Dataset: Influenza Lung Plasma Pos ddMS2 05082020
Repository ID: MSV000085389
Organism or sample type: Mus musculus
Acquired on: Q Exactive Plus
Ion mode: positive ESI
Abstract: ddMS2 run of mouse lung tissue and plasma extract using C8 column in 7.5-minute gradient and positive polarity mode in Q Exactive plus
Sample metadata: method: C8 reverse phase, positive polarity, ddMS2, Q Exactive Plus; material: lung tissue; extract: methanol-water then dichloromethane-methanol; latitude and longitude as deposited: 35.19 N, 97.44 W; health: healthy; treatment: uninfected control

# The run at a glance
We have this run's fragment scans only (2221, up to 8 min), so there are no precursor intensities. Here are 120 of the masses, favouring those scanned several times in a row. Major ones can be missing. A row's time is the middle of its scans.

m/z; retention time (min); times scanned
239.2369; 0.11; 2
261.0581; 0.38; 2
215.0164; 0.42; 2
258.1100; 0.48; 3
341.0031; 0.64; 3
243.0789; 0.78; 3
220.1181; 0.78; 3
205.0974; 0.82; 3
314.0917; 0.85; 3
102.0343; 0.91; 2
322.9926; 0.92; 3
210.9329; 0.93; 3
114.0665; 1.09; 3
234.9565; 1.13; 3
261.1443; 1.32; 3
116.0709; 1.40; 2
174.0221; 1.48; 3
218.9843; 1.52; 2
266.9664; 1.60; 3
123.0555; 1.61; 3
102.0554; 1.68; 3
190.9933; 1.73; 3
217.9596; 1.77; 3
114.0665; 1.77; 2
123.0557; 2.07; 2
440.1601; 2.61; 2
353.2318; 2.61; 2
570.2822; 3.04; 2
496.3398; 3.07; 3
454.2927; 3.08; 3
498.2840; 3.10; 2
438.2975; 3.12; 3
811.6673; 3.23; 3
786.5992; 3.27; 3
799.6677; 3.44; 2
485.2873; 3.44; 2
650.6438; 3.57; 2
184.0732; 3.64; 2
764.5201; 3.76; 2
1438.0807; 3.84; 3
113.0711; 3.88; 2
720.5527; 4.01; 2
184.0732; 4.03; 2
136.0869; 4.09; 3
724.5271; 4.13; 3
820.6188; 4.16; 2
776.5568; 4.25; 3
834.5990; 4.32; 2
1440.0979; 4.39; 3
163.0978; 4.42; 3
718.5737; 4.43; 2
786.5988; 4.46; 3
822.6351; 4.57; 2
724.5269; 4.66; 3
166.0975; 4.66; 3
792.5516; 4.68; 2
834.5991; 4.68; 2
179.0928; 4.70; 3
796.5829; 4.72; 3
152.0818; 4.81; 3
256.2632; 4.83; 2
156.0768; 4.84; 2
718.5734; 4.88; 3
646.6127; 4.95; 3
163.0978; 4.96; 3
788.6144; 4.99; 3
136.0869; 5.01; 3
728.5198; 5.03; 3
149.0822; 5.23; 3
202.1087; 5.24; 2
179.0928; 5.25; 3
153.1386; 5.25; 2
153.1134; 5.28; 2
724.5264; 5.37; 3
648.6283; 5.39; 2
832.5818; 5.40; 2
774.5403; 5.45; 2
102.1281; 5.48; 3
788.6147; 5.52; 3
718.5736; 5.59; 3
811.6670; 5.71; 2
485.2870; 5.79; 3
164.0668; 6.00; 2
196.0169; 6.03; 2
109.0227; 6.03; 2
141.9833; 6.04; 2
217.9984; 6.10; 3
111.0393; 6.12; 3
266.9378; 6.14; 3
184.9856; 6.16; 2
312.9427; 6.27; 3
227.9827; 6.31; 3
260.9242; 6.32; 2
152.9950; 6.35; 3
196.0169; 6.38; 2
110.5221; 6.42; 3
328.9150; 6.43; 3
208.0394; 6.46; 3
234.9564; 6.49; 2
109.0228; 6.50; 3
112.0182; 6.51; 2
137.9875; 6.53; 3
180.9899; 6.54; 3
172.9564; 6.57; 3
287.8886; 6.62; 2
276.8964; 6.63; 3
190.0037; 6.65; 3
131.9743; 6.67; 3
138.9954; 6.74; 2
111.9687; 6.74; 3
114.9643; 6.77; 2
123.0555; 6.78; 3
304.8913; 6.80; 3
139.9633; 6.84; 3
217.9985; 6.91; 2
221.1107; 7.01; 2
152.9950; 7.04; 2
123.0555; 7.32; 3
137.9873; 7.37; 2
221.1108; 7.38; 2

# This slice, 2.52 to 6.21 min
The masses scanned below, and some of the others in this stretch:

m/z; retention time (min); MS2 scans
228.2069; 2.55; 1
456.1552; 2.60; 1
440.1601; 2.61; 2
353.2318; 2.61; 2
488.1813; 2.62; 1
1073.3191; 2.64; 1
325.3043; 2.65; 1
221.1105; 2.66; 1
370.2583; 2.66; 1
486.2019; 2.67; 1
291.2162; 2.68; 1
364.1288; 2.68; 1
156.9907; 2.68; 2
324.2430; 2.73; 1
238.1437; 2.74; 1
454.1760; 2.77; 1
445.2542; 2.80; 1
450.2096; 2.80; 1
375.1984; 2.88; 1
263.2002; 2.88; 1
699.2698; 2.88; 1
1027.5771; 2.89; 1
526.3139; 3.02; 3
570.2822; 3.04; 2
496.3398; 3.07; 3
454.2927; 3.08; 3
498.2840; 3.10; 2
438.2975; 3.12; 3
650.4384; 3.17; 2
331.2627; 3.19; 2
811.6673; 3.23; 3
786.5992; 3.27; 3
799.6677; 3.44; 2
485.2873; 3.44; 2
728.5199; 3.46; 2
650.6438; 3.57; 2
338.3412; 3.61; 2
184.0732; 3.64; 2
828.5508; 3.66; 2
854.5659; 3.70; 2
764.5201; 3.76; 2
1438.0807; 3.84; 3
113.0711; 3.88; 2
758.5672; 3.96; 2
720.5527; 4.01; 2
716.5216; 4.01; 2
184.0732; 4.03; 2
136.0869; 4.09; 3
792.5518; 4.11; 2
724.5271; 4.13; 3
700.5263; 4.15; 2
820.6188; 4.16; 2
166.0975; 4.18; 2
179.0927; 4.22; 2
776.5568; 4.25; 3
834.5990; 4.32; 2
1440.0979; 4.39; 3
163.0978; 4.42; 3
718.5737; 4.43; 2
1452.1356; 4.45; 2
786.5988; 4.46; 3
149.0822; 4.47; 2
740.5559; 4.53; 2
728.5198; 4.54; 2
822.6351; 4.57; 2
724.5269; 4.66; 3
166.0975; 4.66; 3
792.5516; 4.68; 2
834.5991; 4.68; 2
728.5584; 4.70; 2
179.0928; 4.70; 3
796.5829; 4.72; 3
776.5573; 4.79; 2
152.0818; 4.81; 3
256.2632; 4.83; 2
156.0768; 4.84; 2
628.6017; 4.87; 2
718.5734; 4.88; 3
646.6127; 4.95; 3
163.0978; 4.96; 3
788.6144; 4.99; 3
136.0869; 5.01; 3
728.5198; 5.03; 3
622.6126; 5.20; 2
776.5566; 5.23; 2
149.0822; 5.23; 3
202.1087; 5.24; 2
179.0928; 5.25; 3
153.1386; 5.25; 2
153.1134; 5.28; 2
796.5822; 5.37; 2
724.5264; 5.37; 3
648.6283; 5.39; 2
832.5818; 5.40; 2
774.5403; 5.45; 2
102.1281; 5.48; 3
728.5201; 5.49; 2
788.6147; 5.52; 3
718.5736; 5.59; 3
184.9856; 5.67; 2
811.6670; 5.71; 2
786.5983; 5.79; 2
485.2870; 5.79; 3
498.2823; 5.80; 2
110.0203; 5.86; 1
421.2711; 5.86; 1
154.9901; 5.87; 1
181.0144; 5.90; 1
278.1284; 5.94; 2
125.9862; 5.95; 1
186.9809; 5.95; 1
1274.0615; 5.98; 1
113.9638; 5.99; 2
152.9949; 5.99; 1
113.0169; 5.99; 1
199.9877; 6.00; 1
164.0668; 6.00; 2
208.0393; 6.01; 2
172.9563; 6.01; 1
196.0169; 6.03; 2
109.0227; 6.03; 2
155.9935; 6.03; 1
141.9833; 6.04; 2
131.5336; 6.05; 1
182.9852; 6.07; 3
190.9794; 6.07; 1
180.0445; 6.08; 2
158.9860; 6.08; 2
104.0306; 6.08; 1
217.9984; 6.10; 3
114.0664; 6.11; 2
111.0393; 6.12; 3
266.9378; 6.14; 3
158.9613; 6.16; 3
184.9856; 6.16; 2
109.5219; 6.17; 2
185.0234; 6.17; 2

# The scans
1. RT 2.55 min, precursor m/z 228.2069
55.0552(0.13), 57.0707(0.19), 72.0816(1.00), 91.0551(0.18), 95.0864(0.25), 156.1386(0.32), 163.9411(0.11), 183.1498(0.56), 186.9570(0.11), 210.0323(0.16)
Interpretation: Ion formula C12H26N3O+; adduct and structure open. This scan alone may not settle the call. (p = 0.94).
Fragment ions: 55.0552: C4H7+ | 57.0707: C4H9+ | 72.0816: C4H10N+ | 91.0551: C7H7+ | 95.0864: C7H11+ | 156.1386: C9H18NO+ (C3H8N2 lost) | 183.1498: C10H19N2O+ (C2H7N lost)

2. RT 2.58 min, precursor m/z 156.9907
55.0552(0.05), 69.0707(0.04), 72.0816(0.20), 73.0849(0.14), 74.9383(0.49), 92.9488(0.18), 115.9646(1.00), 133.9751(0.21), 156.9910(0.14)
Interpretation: Likely inorganic or metal-containing ion. (p = 0.80)

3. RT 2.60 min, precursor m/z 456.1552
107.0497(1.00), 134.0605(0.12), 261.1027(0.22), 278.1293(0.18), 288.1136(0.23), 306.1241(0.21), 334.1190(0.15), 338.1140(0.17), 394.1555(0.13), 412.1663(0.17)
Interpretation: Likely formula C26H21N3O5 ([M+H]+, ion C26H22N3O5+). (p = 0.89).
Fragment ions: 107.0497: C7H7O+ | 134.0605: C8H8NO+ | 261.1027: C17H13N2O+ | 278.1293: C17H16N3O+ | 288.1136: C18H14N3O+ | 306.1241: C18H16N3O2+ | 412.1663: C25H22N3O3+ (CO2 lost)
Possible structures for C26H21N3O5 [M+H]+ (probability): c2-hydroperoxy-coelenterazine, O=C1N2C=C(c3ccc(O)cc3)N=C(Cc3ccccc3)C2=NC1(Cc1ccc(O)cc1)OO 27% | coelenterazine dioxetanone, O=C1OOC1(Cc1ccc(O)cc1)Nc1ncc(-c2ccc(O)cc2)nc1Cc1ccccc1 25% | something else 48%

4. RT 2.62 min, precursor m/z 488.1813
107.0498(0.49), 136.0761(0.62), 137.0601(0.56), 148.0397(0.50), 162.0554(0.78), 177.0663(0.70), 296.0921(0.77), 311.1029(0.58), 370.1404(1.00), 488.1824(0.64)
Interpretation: Likely formula C27H25N3O6 ([M+H]+, ion C27H26N3O6+). This scan alone may not settle the call. (p = 0.86).
Fragment ions: 107.0498: C7H7O+ | 136.0761: C8H10NO+ | 137.0601: C8H9O2+ | 148.0397: C8H6NO2+ | 162.0554: C9H8NO2+ | 177.0663: C9H9N2O2+ | 370.1404: C19H20N3O5+ | 488.1824: C27H26N3O6+ precursor

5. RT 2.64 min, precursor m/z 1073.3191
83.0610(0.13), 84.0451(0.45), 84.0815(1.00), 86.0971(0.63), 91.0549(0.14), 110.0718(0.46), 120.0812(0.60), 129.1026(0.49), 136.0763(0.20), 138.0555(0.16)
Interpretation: By mass alone: 138.0555 C7H8NO2+, 136.0763 C8H10NO+, 120.0812 C8H10N+, 110.0718 C5H8N3+, 91.0549 C7H7+, 86.0971 C5H12N+, 84.0815 C5H10N+, 84.0451 C4H6NO+, 83.0610 C4H7N2+. Commonly read as 136.0763 (tyrosine immonium), 120.0812 (phenylalanine immonium), 110.0718 (histidine immonium), though other structures fit.

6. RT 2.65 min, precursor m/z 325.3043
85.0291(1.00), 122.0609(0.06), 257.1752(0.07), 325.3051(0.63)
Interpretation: By mass alone: 122.0609 C7H8NO+, 85.0291 C4H5O2+.

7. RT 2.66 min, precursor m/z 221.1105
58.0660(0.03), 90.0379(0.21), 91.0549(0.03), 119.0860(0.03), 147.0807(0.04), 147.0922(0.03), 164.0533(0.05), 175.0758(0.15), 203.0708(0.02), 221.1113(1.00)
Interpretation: [M+H]+ of C12H16N2S; best candidate, uncertain: Xylazine, Cc1cccc(C)c1NC1=NCCCS1. (p = 0.60). Class: Benzene and substituted derivatives.
Fragment ions: 58.0660: C3H8N+ | 90.0379: C3H8NS+ | 91.0549: C7H7+ | 119.0860: C9H11+ | 147.0922: C9H11N2+ (C3H6S lost) | 164.0533: C9H10NS+ (C3H7N lost) | 221.1113: C12H17N2S+ precursor
Possible structures for C12H16N2S [M+H]+ (probability): Xylazine, Cc1cccc(C)c1NC1=NCCCS1 60% | something else 40%

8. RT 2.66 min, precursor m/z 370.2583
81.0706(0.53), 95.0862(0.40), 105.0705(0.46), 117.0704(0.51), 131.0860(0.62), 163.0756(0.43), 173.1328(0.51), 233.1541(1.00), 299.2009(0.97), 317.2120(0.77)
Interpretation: Ion formula C20H36NO5+; adduct and structure open. (p = 1.00).
Fragment ions: 81.0706: C6H9+ | 95.0862: C7H11+ | 105.0705: C8H9+ | 117.0704: C9H9+ | 131.0860: C10H11+ | 163.0756: C10H11O2+ | 173.1328: C13H17+ | 317.2120: C20H29O3+ (2 H2O + NH3 lost)

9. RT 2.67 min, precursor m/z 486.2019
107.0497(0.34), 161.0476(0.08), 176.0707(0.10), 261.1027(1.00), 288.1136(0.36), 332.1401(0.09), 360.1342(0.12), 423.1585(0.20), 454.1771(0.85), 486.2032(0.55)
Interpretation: Tentative composition C28H28N3O5+. (p = 0.69).
Fragment ions: 107.0497: C7H7O+ | 176.0707: C10H10NO2+ | 261.1027: C17H13N2O+ | 288.1136: C18H14N3O+ | 332.1401: C20H18N3O2+ | 423.1585: C26H21N3O3+• | 454.1771: C27H24N3O4+ (CH4O lost) | 486.2032: C28H28N3O5+ precursor
Possible structures for C28H27N3O5 [M+H]+ (probability): COC(c1ccc(O)cc1)C1(OC)N=C2C(Cc3ccccc3)=NC(c3ccc(O)cc3)=CN2C1O (in silico) 14% | something else 86%

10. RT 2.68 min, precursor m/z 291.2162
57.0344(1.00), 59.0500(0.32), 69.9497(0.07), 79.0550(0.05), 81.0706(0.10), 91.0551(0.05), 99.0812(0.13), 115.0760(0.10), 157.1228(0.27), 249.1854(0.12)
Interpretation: Likely formula C15H30O5 ([M+H]+, ion C15H31O5+). (p = 0.83).
Fragment ions: 57.0344: C3H5O+ | 59.0500: C3H7O+ | 79.0550: C6H7+ | 81.0706: C6H9+ | 91.0551: C7H7+ | 99.0812: C6H11O+ | 115.0760: C6H11O2+ | 157.1228: C9H17O2+
Possible structures for C15H30O5 [M+H]+ (probability): C=CCOCC(C)OCC(C)OCC(C)OCC(C)O 38% | 2-[2-[2-(2-prop-2-enoxypropoxy)propoxy]propoxy]propan-1-ol, C=CCOC(C)COC(C)COC(C)COC(C)CO 23% | C=CCOCC(CC)(CO)COCC(CC)(CO)CO 3% | something else 36%

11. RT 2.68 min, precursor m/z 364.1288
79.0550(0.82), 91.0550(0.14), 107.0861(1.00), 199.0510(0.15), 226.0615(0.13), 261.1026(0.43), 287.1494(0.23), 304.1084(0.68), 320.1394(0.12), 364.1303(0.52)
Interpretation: Likely formula C20H17N3O4 ([M+H]+, ion C20H18N3O4+). This scan alone may not settle the call. (p = 0.72).
Fragment ions: 79.0550: C6H7+ | 91.0550: C7H7+ | 107.0861: C8H11+ | 199.0510: C11H7N2O2+ | 226.0615: C12H8N3O2+ | 364.1303: C20H18N3O4+ precursor

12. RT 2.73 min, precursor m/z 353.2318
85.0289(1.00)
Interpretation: Ion formula C20H33O5+; adduct and structure open. This scan alone may not settle the call. (p = 0.94).
Fragment ions: 85.0289: C4H5O2+
Possible structures for C20H32O5 [M+H]+ (probability): PGI2, CCCCCC(O)C=CC1C(O)CC2OC(=CCCCC(=O)O)CC21 17% | 15-keto-PGF2alpha (LMFA03010026), CCCCCC(=O)C=CC1C(O)CC(O)C1CC=CCCCC(=O)O 5% | something else 78%

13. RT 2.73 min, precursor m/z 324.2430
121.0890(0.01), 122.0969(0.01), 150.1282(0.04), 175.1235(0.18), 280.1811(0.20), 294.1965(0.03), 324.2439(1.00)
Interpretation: Ion formula C21H30N3+; adduct and structure open.

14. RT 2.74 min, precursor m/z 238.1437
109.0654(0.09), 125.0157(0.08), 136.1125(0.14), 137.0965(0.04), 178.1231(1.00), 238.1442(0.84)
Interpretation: Likely formula C13H19NO3 ([M+H]+, ion C13H20NO3+). (p = 0.88).
Fragment ions: 109.0654: C7H9O+ | 136.1125: C9H14N+ | 137.0965: C9H13O+ | 178.1231: C11H16NO+ (C2H4O2 lost) | 238.1442: C13H20NO3+ precursor

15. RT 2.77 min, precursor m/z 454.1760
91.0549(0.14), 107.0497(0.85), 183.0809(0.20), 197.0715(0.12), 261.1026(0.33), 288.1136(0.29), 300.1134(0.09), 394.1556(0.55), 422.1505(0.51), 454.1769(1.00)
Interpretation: Likely formula C27H23N3O4 ([M+H]+, ion C27H24N3O4+). (p = 0.82).
Fragment ions: 91.0549: C7H7+ | 107.0497: C7H7O+ | 183.0809: C13H11O+ | 197.0715: C12H9N2O+ | 288.1136: C18H14N3O+ | 300.1134: C16H16N2O4+• | 394.1556: C25H20N3O2+ (C2H4O2 lost) | 422.1505: C26H20N3O3+ (CH4O lost) | 454.1769: C27H24N3O4+ precursor
Possible structures for C27H23N3O4 [M+H]+ (probability): COC1(Cc2ccc(O)cc2)N=C2C(Cc3ccccc3)=NC(c3ccc(O)cc3)=CN2C1=O (in silico) 20% | something else 80%

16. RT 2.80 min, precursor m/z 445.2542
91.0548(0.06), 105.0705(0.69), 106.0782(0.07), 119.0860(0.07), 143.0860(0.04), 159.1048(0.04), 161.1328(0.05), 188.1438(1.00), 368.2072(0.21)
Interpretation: By mass alone: 161.1328 C12H17+, 119.0860 C9H11+, 105.0705 C8H9+, 91.0548 C7H7+. Formula candidates: C21H37N2O8+ 0.34.

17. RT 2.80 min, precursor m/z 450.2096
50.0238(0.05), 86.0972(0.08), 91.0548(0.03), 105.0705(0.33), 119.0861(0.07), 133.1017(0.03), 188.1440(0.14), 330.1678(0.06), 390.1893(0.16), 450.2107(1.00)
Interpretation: By mass alone: 133.1017 C10H13+, 119.0861 C9H11+, 105.0705 C8H9+, 91.0548 C7H7+, 86.0972 C5H12N+. Formula candidates: C21H33NNaO8+ 0.26.

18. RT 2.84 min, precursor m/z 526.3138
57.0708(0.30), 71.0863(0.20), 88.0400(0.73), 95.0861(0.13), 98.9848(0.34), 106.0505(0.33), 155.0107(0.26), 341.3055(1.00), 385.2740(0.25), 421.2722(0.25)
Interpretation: Ion formula C24H49NO9P+; adduct and structure open. (p = 1.00). Class: Glycerophospholipids.
Fragment ions: 57.0708: C4H9+ | 71.0863: C5H11+ | 88.0400: C3H6NO2+ | 95.0861: C7H11+ | 98.9848: H4O4P+ | 106.0505: C3H8NO3+ | 155.0107: C3H8O5P+ | 385.2740: C18H42O6P+ | 421.2722: C21H42O6P+

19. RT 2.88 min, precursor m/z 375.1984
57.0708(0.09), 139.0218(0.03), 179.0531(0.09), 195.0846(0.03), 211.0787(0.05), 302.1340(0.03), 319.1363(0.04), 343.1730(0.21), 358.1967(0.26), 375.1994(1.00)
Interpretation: Likely iron adduct ion: FeC18H38NOCl+. (p = 0.62)

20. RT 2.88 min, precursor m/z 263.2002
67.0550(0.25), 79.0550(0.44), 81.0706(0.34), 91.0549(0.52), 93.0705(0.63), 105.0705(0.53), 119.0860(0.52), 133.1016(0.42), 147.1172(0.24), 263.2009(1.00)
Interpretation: Tentatively the lipid FA 17:3;O (C17H28O3, [M+H-H2O]+). (p = 0.69).
Fragment ions: 67.0550: C5H7+ | 79.0550: C6H7+ | 81.0706: C6H9+ | 91.0549: C7H7+ | 93.0705: C7H9+ | 105.0705: C8H9+ | 119.0860: C9H11+ | 133.1016: C10H13+ | 147.1172: C11H15+ | 263.2009: C17H27O2+ precursor

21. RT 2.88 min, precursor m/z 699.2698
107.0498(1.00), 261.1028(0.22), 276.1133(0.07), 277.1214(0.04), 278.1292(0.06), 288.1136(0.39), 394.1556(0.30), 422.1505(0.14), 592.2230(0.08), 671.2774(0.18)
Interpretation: Mass differences fit CO to 671.2774. By mass alone: 107.0498 C7H7O+.

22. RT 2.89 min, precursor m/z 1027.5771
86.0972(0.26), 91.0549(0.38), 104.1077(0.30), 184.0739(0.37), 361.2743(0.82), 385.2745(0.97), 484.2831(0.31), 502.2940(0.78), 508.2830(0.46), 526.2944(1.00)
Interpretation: By mass alone: 104.1077 C5H14NO+, 91.0549 C7H7+, 86.0972 C5H12N+. Commonly read as 104.1077 (choline), 91.0549 (benzyl or tropylium), though other structures fit.

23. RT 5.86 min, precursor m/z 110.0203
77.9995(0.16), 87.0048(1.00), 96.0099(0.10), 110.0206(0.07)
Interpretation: Likely inorganic or metal-containing ion. This scan alone may not settle the call. (p = 0.90)

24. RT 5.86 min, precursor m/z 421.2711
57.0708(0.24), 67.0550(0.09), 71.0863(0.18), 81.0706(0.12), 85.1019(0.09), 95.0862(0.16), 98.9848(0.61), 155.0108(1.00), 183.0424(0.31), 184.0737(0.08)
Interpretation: Tentative composition C21H42O6P+. (p = 0.58).
Fragment ions: 57.0708: C4H9+ | 67.0550: C5H7+ | 71.0863: C5H11+ | 81.0706: C6H9+ | 85.1019: C6H13+ | 95.0862: C7H11+ | 98.9848: H4O4P+ | 155.0108: C3H8O5P+ | 183.0424: C5H12O5P+

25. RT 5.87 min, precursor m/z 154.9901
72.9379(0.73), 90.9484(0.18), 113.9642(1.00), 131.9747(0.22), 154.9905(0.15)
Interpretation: Likely inorganic or metal-containing ion. (p = 0.80)

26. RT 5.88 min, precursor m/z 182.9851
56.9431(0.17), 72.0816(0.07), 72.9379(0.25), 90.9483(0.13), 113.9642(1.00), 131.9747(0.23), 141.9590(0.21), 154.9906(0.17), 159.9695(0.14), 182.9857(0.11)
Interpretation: Likely inorganic or metal-containing ion. (p = 0.80)

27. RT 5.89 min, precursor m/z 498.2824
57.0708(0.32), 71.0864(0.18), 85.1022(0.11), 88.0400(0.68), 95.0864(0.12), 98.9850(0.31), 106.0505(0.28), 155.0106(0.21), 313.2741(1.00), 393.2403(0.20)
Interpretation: Ion formula C22H45NO9P+; adduct and structure open. (p = 1.00).
Fragment ions: 57.0708: C4H9+ | 71.0864: C5H11+ | 85.1022: C6H13+ | 88.0400: C3H6NO2+ | 95.0864: C7H11+ | 98.9850: H4O4P+ | 106.0505: C3H8NO3+ | 155.0106: C3H8O5P+

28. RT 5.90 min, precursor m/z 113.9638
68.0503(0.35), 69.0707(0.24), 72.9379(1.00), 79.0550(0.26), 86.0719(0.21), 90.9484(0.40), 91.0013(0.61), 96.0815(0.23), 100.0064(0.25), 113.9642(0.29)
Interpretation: Likely iron adduct ion: FeC2H4NO+. (p = 0.97)

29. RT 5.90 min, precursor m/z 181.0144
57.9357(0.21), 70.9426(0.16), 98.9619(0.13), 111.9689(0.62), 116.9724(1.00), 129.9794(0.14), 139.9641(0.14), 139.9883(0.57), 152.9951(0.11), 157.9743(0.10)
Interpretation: Likely inorganic or metal-containing ion. (p = 0.80)

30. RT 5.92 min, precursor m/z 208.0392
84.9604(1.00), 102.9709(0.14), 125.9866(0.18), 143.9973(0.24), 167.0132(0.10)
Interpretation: Likely calcium adduct ion: CaC7H10N3O2+. (p = 0.80)

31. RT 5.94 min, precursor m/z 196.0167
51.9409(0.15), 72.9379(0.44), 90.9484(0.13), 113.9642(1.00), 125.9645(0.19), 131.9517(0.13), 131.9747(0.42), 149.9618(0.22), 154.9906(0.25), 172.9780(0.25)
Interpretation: Likely inorganic or metal-containing ion. (p = 0.80)

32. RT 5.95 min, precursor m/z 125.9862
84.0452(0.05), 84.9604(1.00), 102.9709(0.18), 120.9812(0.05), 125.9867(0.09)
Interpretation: Likely calcium adduct ion: CaC3H4NO2+. (p = 0.65)

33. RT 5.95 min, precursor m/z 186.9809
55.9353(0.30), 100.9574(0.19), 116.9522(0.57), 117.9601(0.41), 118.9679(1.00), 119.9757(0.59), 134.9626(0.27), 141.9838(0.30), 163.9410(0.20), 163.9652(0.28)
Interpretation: Likely inorganic or metal-containing ion. (p = 0.80)

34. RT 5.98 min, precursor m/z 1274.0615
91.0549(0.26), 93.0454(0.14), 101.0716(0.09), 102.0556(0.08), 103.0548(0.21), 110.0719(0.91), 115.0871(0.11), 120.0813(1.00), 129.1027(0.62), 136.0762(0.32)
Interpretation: By mass alone: 136.0762 C8H10NO+, 129.1027 C6H13N2O+, 120.0813 C8H10N+, 115.0871 C5H11N2O+, 110.0719 C5H8N3+, 103.0548 C8H7+, 102.0556 C4H8NO2+, 101.0716 C4H9N2O+, 93.0454 C5H5N2+, 91.0549 C7H7+. Commonly read as 136.0762 (tyrosine immonium), 120.0813 (phenylalanine immonium), 110.0719 (histidine immonium), though other structures fit.

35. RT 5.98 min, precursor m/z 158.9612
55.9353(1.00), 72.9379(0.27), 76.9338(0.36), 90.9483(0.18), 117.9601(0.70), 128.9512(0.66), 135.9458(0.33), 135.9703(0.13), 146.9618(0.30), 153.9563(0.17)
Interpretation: Likely inorganic or metal-containing ion. (p = 0.80)

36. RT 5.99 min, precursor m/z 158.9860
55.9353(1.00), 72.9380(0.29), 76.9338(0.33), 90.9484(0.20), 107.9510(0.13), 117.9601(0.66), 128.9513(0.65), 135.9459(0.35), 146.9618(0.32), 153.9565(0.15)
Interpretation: Likely inorganic or metal-containing ion. (p = 0.80)

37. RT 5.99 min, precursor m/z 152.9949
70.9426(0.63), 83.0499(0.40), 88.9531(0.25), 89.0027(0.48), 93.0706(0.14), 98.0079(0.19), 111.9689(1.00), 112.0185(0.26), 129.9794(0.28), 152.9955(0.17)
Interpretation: Likely inorganic or metal-containing ion. This scan alone may not settle the call. (p = 0.78)

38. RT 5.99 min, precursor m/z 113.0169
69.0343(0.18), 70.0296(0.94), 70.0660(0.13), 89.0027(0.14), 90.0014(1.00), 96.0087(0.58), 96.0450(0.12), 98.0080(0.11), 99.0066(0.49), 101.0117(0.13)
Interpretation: No annotation.

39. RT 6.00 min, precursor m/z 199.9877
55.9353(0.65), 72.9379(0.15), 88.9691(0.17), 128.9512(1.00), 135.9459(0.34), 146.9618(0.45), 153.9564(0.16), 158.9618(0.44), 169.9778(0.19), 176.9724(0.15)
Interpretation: Likely inorganic or metal-containing ion. (p = 0.80)

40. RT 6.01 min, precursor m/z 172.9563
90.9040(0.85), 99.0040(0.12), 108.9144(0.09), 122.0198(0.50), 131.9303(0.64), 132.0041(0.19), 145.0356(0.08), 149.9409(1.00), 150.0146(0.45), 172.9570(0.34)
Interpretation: Likely inorganic or metal-containing ion. (p = 0.80)

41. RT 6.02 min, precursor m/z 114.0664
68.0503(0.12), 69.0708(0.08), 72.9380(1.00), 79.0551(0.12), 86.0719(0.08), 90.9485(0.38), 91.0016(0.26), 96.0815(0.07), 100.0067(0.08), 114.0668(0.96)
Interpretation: Ion formula C4H8N3O+; adduct and structure open. This scan alone may not settle the call.

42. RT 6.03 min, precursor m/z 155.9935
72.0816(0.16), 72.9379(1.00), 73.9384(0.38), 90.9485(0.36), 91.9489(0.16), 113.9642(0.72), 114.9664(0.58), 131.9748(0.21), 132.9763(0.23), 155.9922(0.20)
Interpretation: Likely inorganic or metal-containing ion. (p = 0.80)

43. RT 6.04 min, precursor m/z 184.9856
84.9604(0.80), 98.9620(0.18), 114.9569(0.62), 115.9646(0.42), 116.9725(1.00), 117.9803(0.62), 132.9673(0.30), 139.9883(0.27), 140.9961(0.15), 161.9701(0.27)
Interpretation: Likely inorganic or metal-containing ion. (p = 0.80)

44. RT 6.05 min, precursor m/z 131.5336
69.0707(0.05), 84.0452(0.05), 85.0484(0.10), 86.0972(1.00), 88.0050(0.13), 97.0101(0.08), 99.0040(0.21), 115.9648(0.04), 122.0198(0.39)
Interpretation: Unassigned.

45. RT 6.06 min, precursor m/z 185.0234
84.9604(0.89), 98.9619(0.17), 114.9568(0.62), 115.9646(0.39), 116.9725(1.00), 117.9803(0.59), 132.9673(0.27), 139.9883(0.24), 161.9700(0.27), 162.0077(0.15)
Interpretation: Likely inorganic or metal-containing ion. (p = 0.80)

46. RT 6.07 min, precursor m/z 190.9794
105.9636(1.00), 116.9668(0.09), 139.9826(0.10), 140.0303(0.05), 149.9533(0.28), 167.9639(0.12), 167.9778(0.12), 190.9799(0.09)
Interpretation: Likely inorganic or metal-containing ion. (p = 0.80)

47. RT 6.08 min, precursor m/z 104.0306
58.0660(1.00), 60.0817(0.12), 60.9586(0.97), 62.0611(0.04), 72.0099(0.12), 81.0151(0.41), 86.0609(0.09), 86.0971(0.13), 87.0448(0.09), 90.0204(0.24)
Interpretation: Unknown.

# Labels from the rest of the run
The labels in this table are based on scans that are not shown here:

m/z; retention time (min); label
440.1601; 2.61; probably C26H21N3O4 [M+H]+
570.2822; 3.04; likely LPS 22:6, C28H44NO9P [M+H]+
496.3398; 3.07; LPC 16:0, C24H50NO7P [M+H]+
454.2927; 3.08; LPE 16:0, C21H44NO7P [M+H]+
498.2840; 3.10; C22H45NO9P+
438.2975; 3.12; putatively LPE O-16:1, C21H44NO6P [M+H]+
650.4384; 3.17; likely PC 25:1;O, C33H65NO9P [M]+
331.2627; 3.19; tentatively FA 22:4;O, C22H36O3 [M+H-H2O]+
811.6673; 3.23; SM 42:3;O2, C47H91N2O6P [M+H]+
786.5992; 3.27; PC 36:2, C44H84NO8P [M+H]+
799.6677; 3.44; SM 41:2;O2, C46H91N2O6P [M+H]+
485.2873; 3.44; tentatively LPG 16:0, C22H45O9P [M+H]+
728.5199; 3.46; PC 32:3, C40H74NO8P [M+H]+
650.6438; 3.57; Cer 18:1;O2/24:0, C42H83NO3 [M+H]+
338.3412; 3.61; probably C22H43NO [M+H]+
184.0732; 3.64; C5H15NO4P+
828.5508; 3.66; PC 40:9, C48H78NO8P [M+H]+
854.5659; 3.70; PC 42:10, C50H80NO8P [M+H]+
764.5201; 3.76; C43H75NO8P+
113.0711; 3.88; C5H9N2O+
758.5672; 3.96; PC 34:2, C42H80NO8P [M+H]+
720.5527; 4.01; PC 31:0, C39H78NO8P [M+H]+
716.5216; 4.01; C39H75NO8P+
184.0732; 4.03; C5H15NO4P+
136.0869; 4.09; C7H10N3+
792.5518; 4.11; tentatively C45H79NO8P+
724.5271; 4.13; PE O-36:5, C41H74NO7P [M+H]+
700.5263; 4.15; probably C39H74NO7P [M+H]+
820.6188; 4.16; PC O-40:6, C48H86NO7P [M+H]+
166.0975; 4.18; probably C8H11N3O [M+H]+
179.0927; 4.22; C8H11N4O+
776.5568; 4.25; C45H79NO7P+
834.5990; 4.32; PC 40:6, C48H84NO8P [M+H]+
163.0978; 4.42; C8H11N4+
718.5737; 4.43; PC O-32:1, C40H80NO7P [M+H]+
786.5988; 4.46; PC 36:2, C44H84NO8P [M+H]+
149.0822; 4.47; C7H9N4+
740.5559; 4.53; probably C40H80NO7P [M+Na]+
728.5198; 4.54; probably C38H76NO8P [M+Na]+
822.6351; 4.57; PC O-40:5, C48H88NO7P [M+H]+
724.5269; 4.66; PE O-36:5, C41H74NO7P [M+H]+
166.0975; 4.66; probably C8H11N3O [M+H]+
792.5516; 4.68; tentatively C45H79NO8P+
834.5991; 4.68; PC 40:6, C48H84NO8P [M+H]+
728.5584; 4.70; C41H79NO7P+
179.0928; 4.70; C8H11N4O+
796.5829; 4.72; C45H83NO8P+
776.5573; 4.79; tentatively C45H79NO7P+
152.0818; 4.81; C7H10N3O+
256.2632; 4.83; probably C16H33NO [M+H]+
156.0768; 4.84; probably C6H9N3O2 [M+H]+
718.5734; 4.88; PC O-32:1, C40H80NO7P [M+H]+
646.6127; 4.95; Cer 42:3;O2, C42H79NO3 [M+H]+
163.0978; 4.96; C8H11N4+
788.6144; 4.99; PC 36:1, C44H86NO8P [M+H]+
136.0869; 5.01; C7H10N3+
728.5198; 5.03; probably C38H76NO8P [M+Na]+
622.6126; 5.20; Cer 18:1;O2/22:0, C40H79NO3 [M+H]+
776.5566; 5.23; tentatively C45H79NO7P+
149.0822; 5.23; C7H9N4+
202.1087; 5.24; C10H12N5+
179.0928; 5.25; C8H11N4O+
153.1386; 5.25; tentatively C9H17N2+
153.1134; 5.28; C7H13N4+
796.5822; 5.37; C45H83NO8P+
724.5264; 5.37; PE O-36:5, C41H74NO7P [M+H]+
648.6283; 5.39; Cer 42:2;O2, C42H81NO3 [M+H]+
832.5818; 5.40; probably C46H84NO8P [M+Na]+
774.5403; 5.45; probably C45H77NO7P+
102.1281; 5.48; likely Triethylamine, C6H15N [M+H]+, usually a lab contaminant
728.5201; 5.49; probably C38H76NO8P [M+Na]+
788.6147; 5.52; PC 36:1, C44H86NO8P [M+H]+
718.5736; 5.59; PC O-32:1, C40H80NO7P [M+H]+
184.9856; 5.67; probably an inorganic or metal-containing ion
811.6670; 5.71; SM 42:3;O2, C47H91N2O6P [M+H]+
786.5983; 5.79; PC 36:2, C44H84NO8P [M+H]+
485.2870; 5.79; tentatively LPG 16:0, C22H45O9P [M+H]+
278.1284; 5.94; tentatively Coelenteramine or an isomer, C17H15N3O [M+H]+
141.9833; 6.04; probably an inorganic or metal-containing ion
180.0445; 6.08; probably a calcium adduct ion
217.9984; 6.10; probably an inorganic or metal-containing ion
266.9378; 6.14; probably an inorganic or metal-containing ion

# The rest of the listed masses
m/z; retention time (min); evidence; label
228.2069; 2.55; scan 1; probably C12H26N3O+
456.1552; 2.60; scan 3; probably C26H21N3O5 [M+H]+
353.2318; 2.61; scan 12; probably C20H33O5+
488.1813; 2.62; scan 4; probably C27H25N3O6 [M+H]+
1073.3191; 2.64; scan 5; unknown
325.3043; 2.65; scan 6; unknown
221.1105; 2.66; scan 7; tentatively Xylazine, C12H16N2S [M+H]+
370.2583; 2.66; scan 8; C20H36NO5+
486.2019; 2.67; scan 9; tentatively C28H28N3O5+
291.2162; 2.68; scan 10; probably C15H30O5 [M+H]+
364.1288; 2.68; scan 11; probably C20H17N3O4 [M+H]+
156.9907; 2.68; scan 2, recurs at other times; probably an inorganic or metal-containing ion (perhaps background, or a peak's tail)
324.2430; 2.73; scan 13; probably C21H30N3+
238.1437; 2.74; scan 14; probably C13H19NO3 [M+H]+
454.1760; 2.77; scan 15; probably C27H23N3O4 [M+H]+
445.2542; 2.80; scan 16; unknown
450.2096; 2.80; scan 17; unknown
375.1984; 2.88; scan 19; probably an iron adduct ion
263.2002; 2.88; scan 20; tentatively FA 17:3;O, C17H28O3 [M+H-H2O]+
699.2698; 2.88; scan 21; unknown
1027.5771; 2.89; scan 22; unknown
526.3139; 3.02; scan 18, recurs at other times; C24H49NO9P+ (perhaps background, or a peak's tail)
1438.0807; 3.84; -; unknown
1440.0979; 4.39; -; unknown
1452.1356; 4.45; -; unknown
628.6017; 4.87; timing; probably [M+H-H2O]+ of the molecule that gives 646.6127 (Cer 42:3;O2)
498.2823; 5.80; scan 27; C22H45NO9P+
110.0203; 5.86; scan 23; probably an inorganic or metal-containing ion
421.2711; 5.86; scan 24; tentatively C21H42O6P+
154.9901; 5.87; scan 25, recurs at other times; probably an inorganic or metal-containing ion (perhaps background, or a peak's tail)
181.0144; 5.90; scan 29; probably an inorganic or metal-containing ion
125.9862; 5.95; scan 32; probably a calcium adduct ion
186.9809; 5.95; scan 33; probably an inorganic or metal-containing ion
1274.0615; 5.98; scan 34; unknown
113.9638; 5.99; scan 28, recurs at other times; probably an iron adduct ion (perhaps background, or a peak's tail)
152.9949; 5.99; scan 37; probably an inorganic or metal-containing ion
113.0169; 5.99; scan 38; unknown
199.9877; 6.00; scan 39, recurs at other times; probably an inorganic or metal-containing ion (perhaps background, or a peak's tail)
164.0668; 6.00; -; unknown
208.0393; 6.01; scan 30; probably a calcium adduct ion
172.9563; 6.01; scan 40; probably an inorganic or metal-containing ion
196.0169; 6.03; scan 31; probably an inorganic or metal-containing ion
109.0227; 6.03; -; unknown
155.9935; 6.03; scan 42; probably an inorganic or metal-containing ion
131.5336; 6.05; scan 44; unknown
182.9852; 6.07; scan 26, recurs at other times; probably an inorganic or metal-containing ion (perhaps background, or a peak's tail)
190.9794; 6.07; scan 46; probably an inorganic or metal-containing ion
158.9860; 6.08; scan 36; probably an inorganic or metal-containing ion
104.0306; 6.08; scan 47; unknown
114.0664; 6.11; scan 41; probably C4H8N3O+
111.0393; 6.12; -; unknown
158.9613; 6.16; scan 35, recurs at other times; probably an inorganic or metal-containing ion (perhaps background, or a peak's tail)
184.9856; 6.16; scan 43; probably an inorganic or metal-containing ion
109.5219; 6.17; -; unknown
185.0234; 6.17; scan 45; probably an inorganic or metal-containing ion

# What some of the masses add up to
- At 4.95 min, 2 masses probably come from one molecule, Cer 42:3;O2 (C42H79NO3): 646.6127 [M+H]+ and 628.6017 [M+H-H2O]+.